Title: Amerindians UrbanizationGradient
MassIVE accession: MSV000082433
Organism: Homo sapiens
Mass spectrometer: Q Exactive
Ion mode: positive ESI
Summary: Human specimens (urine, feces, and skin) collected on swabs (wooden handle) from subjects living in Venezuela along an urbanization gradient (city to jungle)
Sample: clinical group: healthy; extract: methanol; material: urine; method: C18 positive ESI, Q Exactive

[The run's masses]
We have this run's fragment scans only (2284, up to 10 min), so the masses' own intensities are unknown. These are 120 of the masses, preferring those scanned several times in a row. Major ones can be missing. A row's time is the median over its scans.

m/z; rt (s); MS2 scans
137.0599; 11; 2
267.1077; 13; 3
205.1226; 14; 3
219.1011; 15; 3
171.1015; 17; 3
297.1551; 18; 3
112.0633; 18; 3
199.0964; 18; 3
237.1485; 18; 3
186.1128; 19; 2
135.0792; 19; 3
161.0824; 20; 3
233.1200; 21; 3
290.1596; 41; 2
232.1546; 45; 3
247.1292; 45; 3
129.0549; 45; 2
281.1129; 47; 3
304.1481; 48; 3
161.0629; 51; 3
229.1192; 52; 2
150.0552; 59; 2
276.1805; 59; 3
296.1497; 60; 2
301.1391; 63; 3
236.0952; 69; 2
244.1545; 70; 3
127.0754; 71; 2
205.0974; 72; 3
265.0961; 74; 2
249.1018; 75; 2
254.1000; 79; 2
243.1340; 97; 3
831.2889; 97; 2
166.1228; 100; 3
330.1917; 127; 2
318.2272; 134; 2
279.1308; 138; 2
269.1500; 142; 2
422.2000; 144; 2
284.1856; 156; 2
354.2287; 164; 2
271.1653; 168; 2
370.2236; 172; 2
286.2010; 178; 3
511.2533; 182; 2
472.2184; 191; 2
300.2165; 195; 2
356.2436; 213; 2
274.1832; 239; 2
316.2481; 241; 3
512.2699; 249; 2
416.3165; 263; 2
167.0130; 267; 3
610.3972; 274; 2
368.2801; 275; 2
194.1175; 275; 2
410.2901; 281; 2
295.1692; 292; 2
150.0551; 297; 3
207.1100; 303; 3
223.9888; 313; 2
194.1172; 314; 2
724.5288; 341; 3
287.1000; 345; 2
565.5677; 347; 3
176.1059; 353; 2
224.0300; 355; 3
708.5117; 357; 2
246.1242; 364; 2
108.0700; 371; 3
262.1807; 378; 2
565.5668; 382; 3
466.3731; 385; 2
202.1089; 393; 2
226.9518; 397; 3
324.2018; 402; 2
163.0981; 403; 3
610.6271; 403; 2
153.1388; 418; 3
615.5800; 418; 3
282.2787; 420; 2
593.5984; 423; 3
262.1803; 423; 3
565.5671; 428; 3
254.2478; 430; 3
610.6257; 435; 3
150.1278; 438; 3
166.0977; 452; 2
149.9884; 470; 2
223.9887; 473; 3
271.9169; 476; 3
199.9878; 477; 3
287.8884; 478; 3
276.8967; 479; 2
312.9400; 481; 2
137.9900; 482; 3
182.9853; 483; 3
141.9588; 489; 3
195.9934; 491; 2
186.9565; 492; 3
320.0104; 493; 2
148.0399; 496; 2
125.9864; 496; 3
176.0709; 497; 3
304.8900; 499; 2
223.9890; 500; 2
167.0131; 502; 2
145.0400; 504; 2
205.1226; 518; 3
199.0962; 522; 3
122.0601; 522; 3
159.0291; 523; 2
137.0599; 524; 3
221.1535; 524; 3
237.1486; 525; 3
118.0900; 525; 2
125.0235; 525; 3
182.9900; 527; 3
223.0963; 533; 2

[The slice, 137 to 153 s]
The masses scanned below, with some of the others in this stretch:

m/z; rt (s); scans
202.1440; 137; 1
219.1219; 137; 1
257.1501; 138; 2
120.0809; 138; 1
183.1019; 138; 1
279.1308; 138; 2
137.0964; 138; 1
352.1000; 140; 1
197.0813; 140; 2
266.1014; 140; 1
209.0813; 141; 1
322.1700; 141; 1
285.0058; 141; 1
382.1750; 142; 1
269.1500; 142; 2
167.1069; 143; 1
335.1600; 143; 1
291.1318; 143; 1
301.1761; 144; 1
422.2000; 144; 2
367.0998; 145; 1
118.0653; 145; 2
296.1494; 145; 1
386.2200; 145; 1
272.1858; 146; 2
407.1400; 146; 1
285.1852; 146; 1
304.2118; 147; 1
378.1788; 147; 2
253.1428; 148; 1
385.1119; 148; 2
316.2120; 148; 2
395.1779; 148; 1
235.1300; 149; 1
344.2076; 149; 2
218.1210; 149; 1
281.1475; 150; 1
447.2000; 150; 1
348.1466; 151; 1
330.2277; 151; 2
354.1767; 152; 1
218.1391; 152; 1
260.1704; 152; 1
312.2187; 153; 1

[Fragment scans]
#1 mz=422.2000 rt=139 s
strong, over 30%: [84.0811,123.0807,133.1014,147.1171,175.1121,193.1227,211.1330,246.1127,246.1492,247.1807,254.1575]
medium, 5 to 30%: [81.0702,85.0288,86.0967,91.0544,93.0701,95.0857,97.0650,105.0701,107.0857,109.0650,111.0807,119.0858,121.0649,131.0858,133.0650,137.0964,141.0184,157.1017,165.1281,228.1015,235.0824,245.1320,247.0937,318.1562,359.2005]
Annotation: Tentative composition C18H32NO10+. Estimated probability 0.59.
Peaks:
  318.1562 C14H24NO7+
  246.1492 C15H20NO2+
  235.0824 C9H15O7+
  228.1015 C14H14NO2+
  211.1330 C12H19O3+
  193.1227 C12H17O2+
  175.1121 C12H15O+
  165.1281 C11H17O+
  157.1017 C12H13+
  147.1171 C11H15+
  141.0184 C6H5O4+
  137.0964 C9H13O+
  133.1014 C10H13+
  133.0650 C9H9O+
  131.0858 C10H11+
  123.0807 C8H11O+
  121.0649 C8H9O+
  119.0858 C9H11+
  111.0807 C7H11O+
  109.0650 C7H9O+
  107.0857 C8H11+
  105.0701 C8H9+
  97.0650 C6H9O+
  95.0857 C7H11+
  93.0701 C7H9+
  91.0544 C7H7+
  85.0288 C4H5O2+
  81.0702 C6H9+

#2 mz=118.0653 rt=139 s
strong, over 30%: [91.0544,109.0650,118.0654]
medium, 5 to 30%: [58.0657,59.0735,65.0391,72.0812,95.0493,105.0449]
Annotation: Composition C8H8N+; not identified further.

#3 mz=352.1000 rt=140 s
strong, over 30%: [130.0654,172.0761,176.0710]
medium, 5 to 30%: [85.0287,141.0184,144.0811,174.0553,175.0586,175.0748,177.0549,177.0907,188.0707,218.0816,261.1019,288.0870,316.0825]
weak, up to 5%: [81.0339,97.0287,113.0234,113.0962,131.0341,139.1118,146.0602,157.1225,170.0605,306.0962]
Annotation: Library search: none. Ranked ion formulas (unconfirmed): C20H18NO3S+ 0.49; C14H19NNaO8+ 0.47. Small ions: 144.0811 C10H10N+, 130.0654 C9H8N+, 85.0287 C4H5O2+. Often a marker: 130.0654 (indole methylene); isomers are possible.

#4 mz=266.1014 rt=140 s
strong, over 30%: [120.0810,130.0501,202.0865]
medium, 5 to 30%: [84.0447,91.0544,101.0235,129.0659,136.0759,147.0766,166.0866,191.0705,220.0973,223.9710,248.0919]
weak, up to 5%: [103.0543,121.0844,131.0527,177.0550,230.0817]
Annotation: [M+H]+ of C13H15NO5, probably N-succinyl-phenylalanine, O=C(O)CCC(=O)NC(Cc1ccccc1)C(=O)O. Estimated probability 0.71.
Peaks:
  248.0919 C13H14NO4+
  220.0973 C12H14NO3+
  202.0865 C12H12NO2+
  191.0705 C11H11O3+
  177.0550 C10H9O3+
  166.0866 C9H12NO2+
  136.0759 C8H10NO+
  130.0501 C5H8NO3+
  120.0810 C8H10N+ phenylalanine immonium
  101.0235 C4H5O3+
  91.0544 C7H7+ benzyl/tropylium
  84.0447 C4H6NO+
Possible structures for C13H15NO5 [M+H]+ (probability):
  N-succinyl-phenylalanine, O=C(O)CCC(=O)NC(Cc1ccccc1)C(=O)O (0.71)
  none of these (0.29)

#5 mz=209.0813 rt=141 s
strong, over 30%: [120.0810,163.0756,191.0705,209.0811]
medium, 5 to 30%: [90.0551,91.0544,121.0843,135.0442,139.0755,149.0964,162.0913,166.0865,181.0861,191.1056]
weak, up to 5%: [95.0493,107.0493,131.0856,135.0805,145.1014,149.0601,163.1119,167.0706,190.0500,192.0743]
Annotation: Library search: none. No formula scored well. Mass differences fit H2O to 191.0705, CO to 181.0861, CH2O2 to 163.0756. Small ions: 149.0964 C10H13O+, 91.0544 C7H7+, 90.0551 C3H8NO2+.

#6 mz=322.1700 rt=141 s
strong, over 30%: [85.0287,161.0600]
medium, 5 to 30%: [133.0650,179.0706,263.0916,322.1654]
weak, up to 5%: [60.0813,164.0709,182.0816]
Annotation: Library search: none. Ranked ion formulas (unconfirmed): C14H28NO5S+ 0.34. Small ions: 85.0287 C4H5O2+. Often a marker: 85.0287 (the acylcarnitine marker); isomers are possible.

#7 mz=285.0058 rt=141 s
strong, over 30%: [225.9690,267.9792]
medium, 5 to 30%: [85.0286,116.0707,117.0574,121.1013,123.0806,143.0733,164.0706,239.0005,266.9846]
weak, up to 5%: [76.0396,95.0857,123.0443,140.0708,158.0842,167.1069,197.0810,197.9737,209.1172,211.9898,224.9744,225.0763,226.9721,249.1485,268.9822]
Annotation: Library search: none. No formula scored well. Mass differences fit NH3 to 267.9792. Small ions: 85.0286 C4H5O2+.

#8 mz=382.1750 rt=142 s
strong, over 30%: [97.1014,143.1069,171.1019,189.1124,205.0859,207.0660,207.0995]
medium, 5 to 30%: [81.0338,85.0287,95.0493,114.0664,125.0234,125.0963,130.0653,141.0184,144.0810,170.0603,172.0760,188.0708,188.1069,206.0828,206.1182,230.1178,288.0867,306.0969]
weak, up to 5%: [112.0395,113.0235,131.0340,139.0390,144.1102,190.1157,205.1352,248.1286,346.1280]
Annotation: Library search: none. No formula scored well. Small ions: 171.1019 C9H15O3+, 144.0810 C10H10N+, 143.1069 C8H15O2+, 130.0653 C9H8N+, 125.0963 C8H13O+, 125.0234 C6H5O3+, 114.0664 C4H8N3O+, 97.1014 C7H13+, 95.0493 C6H7O+, 85.0287 C4H5O2+, 81.0338 C5H5O+. Often a marker: 130.0653 (indole methylene); isomers are possible.

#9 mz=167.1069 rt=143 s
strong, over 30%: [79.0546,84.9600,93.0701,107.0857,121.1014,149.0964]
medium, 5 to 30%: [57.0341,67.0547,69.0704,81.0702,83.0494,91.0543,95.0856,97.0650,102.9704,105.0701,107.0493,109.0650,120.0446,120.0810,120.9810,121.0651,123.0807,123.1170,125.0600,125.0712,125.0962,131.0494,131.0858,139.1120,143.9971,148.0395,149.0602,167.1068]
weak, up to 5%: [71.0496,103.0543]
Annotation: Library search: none. No formula scored well. Mass differences fit H2O to 149.0964, CH2O2 to 121.1014, C2H6O to 121.0651, C2H4O2 to 107.0857. Small ions: 149.0964 C10H13O+, 139.1120 C9H15O+, 125.0712 C6H9N2O+, 125.0600 C7H9O2+, 123.1170 C9H15+, 123.0807 C8H11O+, 121.1014 C9H13+, 121.0651 C8H9O+, 120.0810 C8H10N+, 109.0650 C7H9O+, 107.0857 C8H11+, 107.0493 C7H7O+, 105.0701 C8H9+, 97.0650 C6H9O+, 95.0856 C7H11+, 93.0701 C7H9+, 91.0543 C7H7+, 83.0494 C5H7O+, 81.0702 C6H9+, 79.0546 C6H7+, 69.0704 C5H9+, 67.0547 C5H7+, 57.0341 C3H5O+. Often a marker: 120.0810 (phenylalanine immonium); isomers are possible.

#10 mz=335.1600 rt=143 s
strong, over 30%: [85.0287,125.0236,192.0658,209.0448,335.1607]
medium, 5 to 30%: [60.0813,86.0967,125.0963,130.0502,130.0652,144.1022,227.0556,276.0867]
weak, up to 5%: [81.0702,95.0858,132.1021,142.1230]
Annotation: Ion C17H23N2O5+, likely [M+H]+ of C17H22N2O5; structure open. Estimated probability 0.75.
Peaks:
  335.1607 C17H23N2O5+ (precursor)
  276.0867 C14H14NO5+
  209.0448 C10H9O5+
  192.0658 C10H10NO3+
  144.1022 C7H14NO2+
  142.1230 C8H16NO+
  132.1021 C6H14NO2+
  130.0652 C9H8N+
  130.0502 C5H8NO3+
  125.0963 C8H13O+
  125.0236 C6H5O3+
  86.0967 C5H12N+
  85.0287 C4H5O2+
  60.0813 C3H10N+

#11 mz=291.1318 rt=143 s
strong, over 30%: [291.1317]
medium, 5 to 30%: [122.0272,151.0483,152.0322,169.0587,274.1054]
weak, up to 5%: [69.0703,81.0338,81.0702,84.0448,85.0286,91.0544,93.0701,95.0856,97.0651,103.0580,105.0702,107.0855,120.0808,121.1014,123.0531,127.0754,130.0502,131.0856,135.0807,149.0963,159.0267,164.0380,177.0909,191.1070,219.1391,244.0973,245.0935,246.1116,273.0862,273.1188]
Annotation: Ion C13H20N2NaO4+, likely [M+Na]+ of C13H20N2O4; structure open. Estimated probability 0.82.
Peaks:
  291.1317 C13H20N2NaO4+ (precursor)
  274.1054 C13H17NNaO4+
  246.1116 C12H17NNaO3+
  191.1070 C12H15O2+
  177.0909 C11H13O2+
  169.0587 C5H10N2NaO3+
  152.0322 C5H7NNaO3+
  151.0483 C5H8N2NaO2+
  149.0963 C10H13O+
  135.0807 C9H11O+
  131.0856 C10H11+
  130.0502 C5H8NO3+
  127.0754 C7H11O2+
  123.0531 C4H8N2NaO+
  121.1014 C9H13+
  120.0808 C8H10N+
  107.0855 C8H11+
  105.0702 C8H9+
  97.0651 C6H9O+
  95.0856 C7H11+
  93.0701 C7H9+
  91.0544 C7H7+
  85.0286 C4H5O2+
  84.0448 C4H6NO+
  81.0702 C6H9+
  81.0338 C5H5O+
  69.0703 C5H9+

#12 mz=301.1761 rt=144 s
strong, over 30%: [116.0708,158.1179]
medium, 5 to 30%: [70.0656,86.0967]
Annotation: Ion C14H25N2O5+, likely [M+H]+ of C14H24N2O5; structure open. Estimated probability 1.00.
Peaks:
  158.1179 C8H16NO2+
  116.0708 C5H10NO2+
  86.0967 C5H12N+
  70.0656 C4H8N+
Possible structures for C14H24N2O5 [M+H]+ (probability):
  CCC(C)C(NC(=O)C(C)O)C(=O)N1CCCC1C(=O)O (in silico) (0.14)
  none of these (0.86)

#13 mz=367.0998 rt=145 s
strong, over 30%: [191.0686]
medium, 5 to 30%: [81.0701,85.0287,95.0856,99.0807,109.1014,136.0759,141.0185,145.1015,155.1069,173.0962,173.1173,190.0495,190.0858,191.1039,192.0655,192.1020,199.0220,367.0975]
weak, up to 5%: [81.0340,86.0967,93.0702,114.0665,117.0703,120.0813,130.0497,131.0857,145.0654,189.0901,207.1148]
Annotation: Ion C15H20NaO9+, likely [M+Na]+ of C15H20O9; structure open. Estimated probability 0.96.
Peaks:
  367.0975 C15H20NaO9+ (precursor)
  199.0220 C6H8NaO6+
  191.1039 C10H16NaO2+
  191.0686 C9H12NaO3+
  173.1173 C9H17O3+
  173.0962 C12H13O+
  155.1069 C9H15O2+
  145.1015 C11H13+
  141.0185 C6H5O4+
  109.1014 C8H13+
  99.0807 C6H11O+
  95.0856 C7H11+
  85.0287 C4H5O2+
  81.0701 C6H9+
  81.0340 C5H5O+

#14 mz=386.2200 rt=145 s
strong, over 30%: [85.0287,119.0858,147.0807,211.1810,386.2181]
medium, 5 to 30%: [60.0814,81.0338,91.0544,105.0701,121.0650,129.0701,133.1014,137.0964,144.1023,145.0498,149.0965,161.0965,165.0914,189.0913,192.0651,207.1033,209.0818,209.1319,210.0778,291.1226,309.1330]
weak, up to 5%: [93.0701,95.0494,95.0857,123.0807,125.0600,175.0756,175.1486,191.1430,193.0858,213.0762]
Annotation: Ion C19H32NO7+, likely [M+H]+ of C19H31NO7; structure open. Estimated probability 0.87. Class: Fatty Acyls.
Peaks:
  386.2181 C19H32NO7+ (precursor)
  309.1330 C16H21O6+
  291.1226 C16H19O5+
  213.0762 C10H13O5+
  209.1319 C16H17+
  209.0818 C11H13O4+
  193.0858 C11H13O3+
  192.0651 C10H10NO3+
  191.1430 C13H19O+
  189.0913 C12H13O2+
  175.1486 C13H19+
  175.0756 C11H11O2+
  165.0914 C10H13O2+
  161.0965 C11H13O+
  149.0965 C10H13O+
  147.0807 C10H11O+
  145.0498 C6H9O4+
  144.1023 C7H14NO2+
  137.0964 C9H13O+
  133.1014 C10H13+
  129.0701 C10H9+
  125.0600 C7H9O2+
  123.0807 C8H11O+
  121.0650 C8H9O+
  119.0858 C9H11+
  105.0701 C8H9+
  95.0857 C7H11+
  95.0494 C6H7O+
  93.0701 C7H9+
  91.0544 C7H7+
  85.0287 C4H5O2+
  81.0338 C5H5O+
  60.0814 C3H10N+

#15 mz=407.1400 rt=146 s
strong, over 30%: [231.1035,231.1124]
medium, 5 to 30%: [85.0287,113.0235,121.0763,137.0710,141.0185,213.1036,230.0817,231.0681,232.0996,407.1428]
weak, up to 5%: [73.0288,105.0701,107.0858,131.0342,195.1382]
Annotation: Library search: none. No formula scored well. Small ions: 121.0763 C7H9N2+, 113.0235 C5H5O3+, 85.0287 C4H5O2+.

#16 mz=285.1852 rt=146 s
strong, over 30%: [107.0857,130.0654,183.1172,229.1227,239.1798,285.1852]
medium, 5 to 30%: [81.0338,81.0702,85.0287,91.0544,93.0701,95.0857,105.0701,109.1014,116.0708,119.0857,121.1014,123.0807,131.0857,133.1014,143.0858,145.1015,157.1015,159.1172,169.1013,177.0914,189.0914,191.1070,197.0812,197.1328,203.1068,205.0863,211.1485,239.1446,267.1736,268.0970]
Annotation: Composition C19H25O2+; not identified further. Estimated probability 1.00.
Peaks:
  285.1852 C19H25O2+ (precursor)
  267.1736 C19H23O+
  239.1798 C18H23+
  239.1446 C17H19O+
  229.1227 C15H17O2+
  211.1485 C16H19+
  203.1068 C13H15O2+
  197.1328 C15H17+
  191.1070 C12H15O2+
  189.0914 C12H13O2+
  183.1172 C14H15+
  177.0914 C11H13O2+
  169.1013 C13H13+
  159.1172 C12H15+
  157.1015 C12H13+
  145.1015 C11H13+
  143.0858 C11H11+
  133.1014 C10H13+
  131.0857 C10H11+
  123.0807 C8H11O+
  121.1014 C9H13+
  119.0857 C9H11+
  109.1014 C8H13+
  107.0857 C8H11+
  105.0701 C8H9+
  95.0857 C7H11+
  93.0701 C7H9+
  91.0544 C7H7+
  85.0287 C4H5O2+
  81.0702 C6H9+
  81.0338 C5H5O+

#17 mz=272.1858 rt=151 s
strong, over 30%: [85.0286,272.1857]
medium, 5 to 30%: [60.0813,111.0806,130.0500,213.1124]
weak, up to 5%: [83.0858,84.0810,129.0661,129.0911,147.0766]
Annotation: [M+H]+ of CAR 7:1, C14H25NO4 (rule-based lipid annotation).
Peaks:
  272.1857 C14H26NO4+ (precursor)
  213.1124 C11H17O4+
  130.0500 C5H8NO3+
  129.0911 C7H13O2+
  111.0806 C7H11O+
  85.0286 C4H5O2+
  60.0813 C3H10N+

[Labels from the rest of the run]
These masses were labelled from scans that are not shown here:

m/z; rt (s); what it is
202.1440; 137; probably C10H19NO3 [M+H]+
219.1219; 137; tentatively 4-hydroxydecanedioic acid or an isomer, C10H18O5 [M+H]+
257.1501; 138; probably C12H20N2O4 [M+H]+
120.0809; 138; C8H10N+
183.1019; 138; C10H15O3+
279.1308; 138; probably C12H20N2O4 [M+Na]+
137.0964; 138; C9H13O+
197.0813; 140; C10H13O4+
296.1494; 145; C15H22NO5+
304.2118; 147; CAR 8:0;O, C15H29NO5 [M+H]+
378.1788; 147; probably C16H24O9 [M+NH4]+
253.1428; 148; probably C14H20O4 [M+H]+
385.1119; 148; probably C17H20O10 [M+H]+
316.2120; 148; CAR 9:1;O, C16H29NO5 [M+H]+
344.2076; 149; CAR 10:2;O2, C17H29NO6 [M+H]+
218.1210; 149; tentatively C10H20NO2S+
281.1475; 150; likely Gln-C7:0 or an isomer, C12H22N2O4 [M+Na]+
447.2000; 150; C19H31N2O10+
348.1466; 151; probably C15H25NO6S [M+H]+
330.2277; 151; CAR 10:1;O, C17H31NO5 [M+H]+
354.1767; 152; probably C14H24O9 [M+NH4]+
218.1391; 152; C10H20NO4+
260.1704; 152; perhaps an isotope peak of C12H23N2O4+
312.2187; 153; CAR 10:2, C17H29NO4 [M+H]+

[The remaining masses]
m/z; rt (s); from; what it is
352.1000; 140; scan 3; unknown
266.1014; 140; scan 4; likely N-succinyl-phenylalanine, C13H15NO5 [M+H]+
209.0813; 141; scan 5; unknown
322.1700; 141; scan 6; unknown
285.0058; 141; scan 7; unknown
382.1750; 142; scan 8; unknown
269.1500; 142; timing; probably [M+H]+ of the molecule that gives 291.1318 (C13H20N2O4)
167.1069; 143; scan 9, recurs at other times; unknown (perhaps background, or a peak's tail)
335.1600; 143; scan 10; probably C17H22N2O5 [M+H]+
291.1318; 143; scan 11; probably C13H20N2O4 [M+Na]+
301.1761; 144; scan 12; probably C14H24N2O5 [M+H]+
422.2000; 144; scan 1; tentatively C18H32NO10+
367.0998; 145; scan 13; probably C15H20O9 [M+Na]+
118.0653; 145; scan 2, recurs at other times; probably C8H8N+ (perhaps background, or a peak's tail)
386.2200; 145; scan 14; probably C19H31NO7 [M+H]+
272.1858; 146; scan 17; CAR 7:1, C14H25NO4 [M+H]+
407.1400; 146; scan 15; unknown
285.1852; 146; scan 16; C19H25O2+
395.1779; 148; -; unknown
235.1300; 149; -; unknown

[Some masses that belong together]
- At 143 s, 2 masses probably come from one molecule, C13H20N2O4: 291.1318 [M+Na]+ and 269.1500 [M+H]+.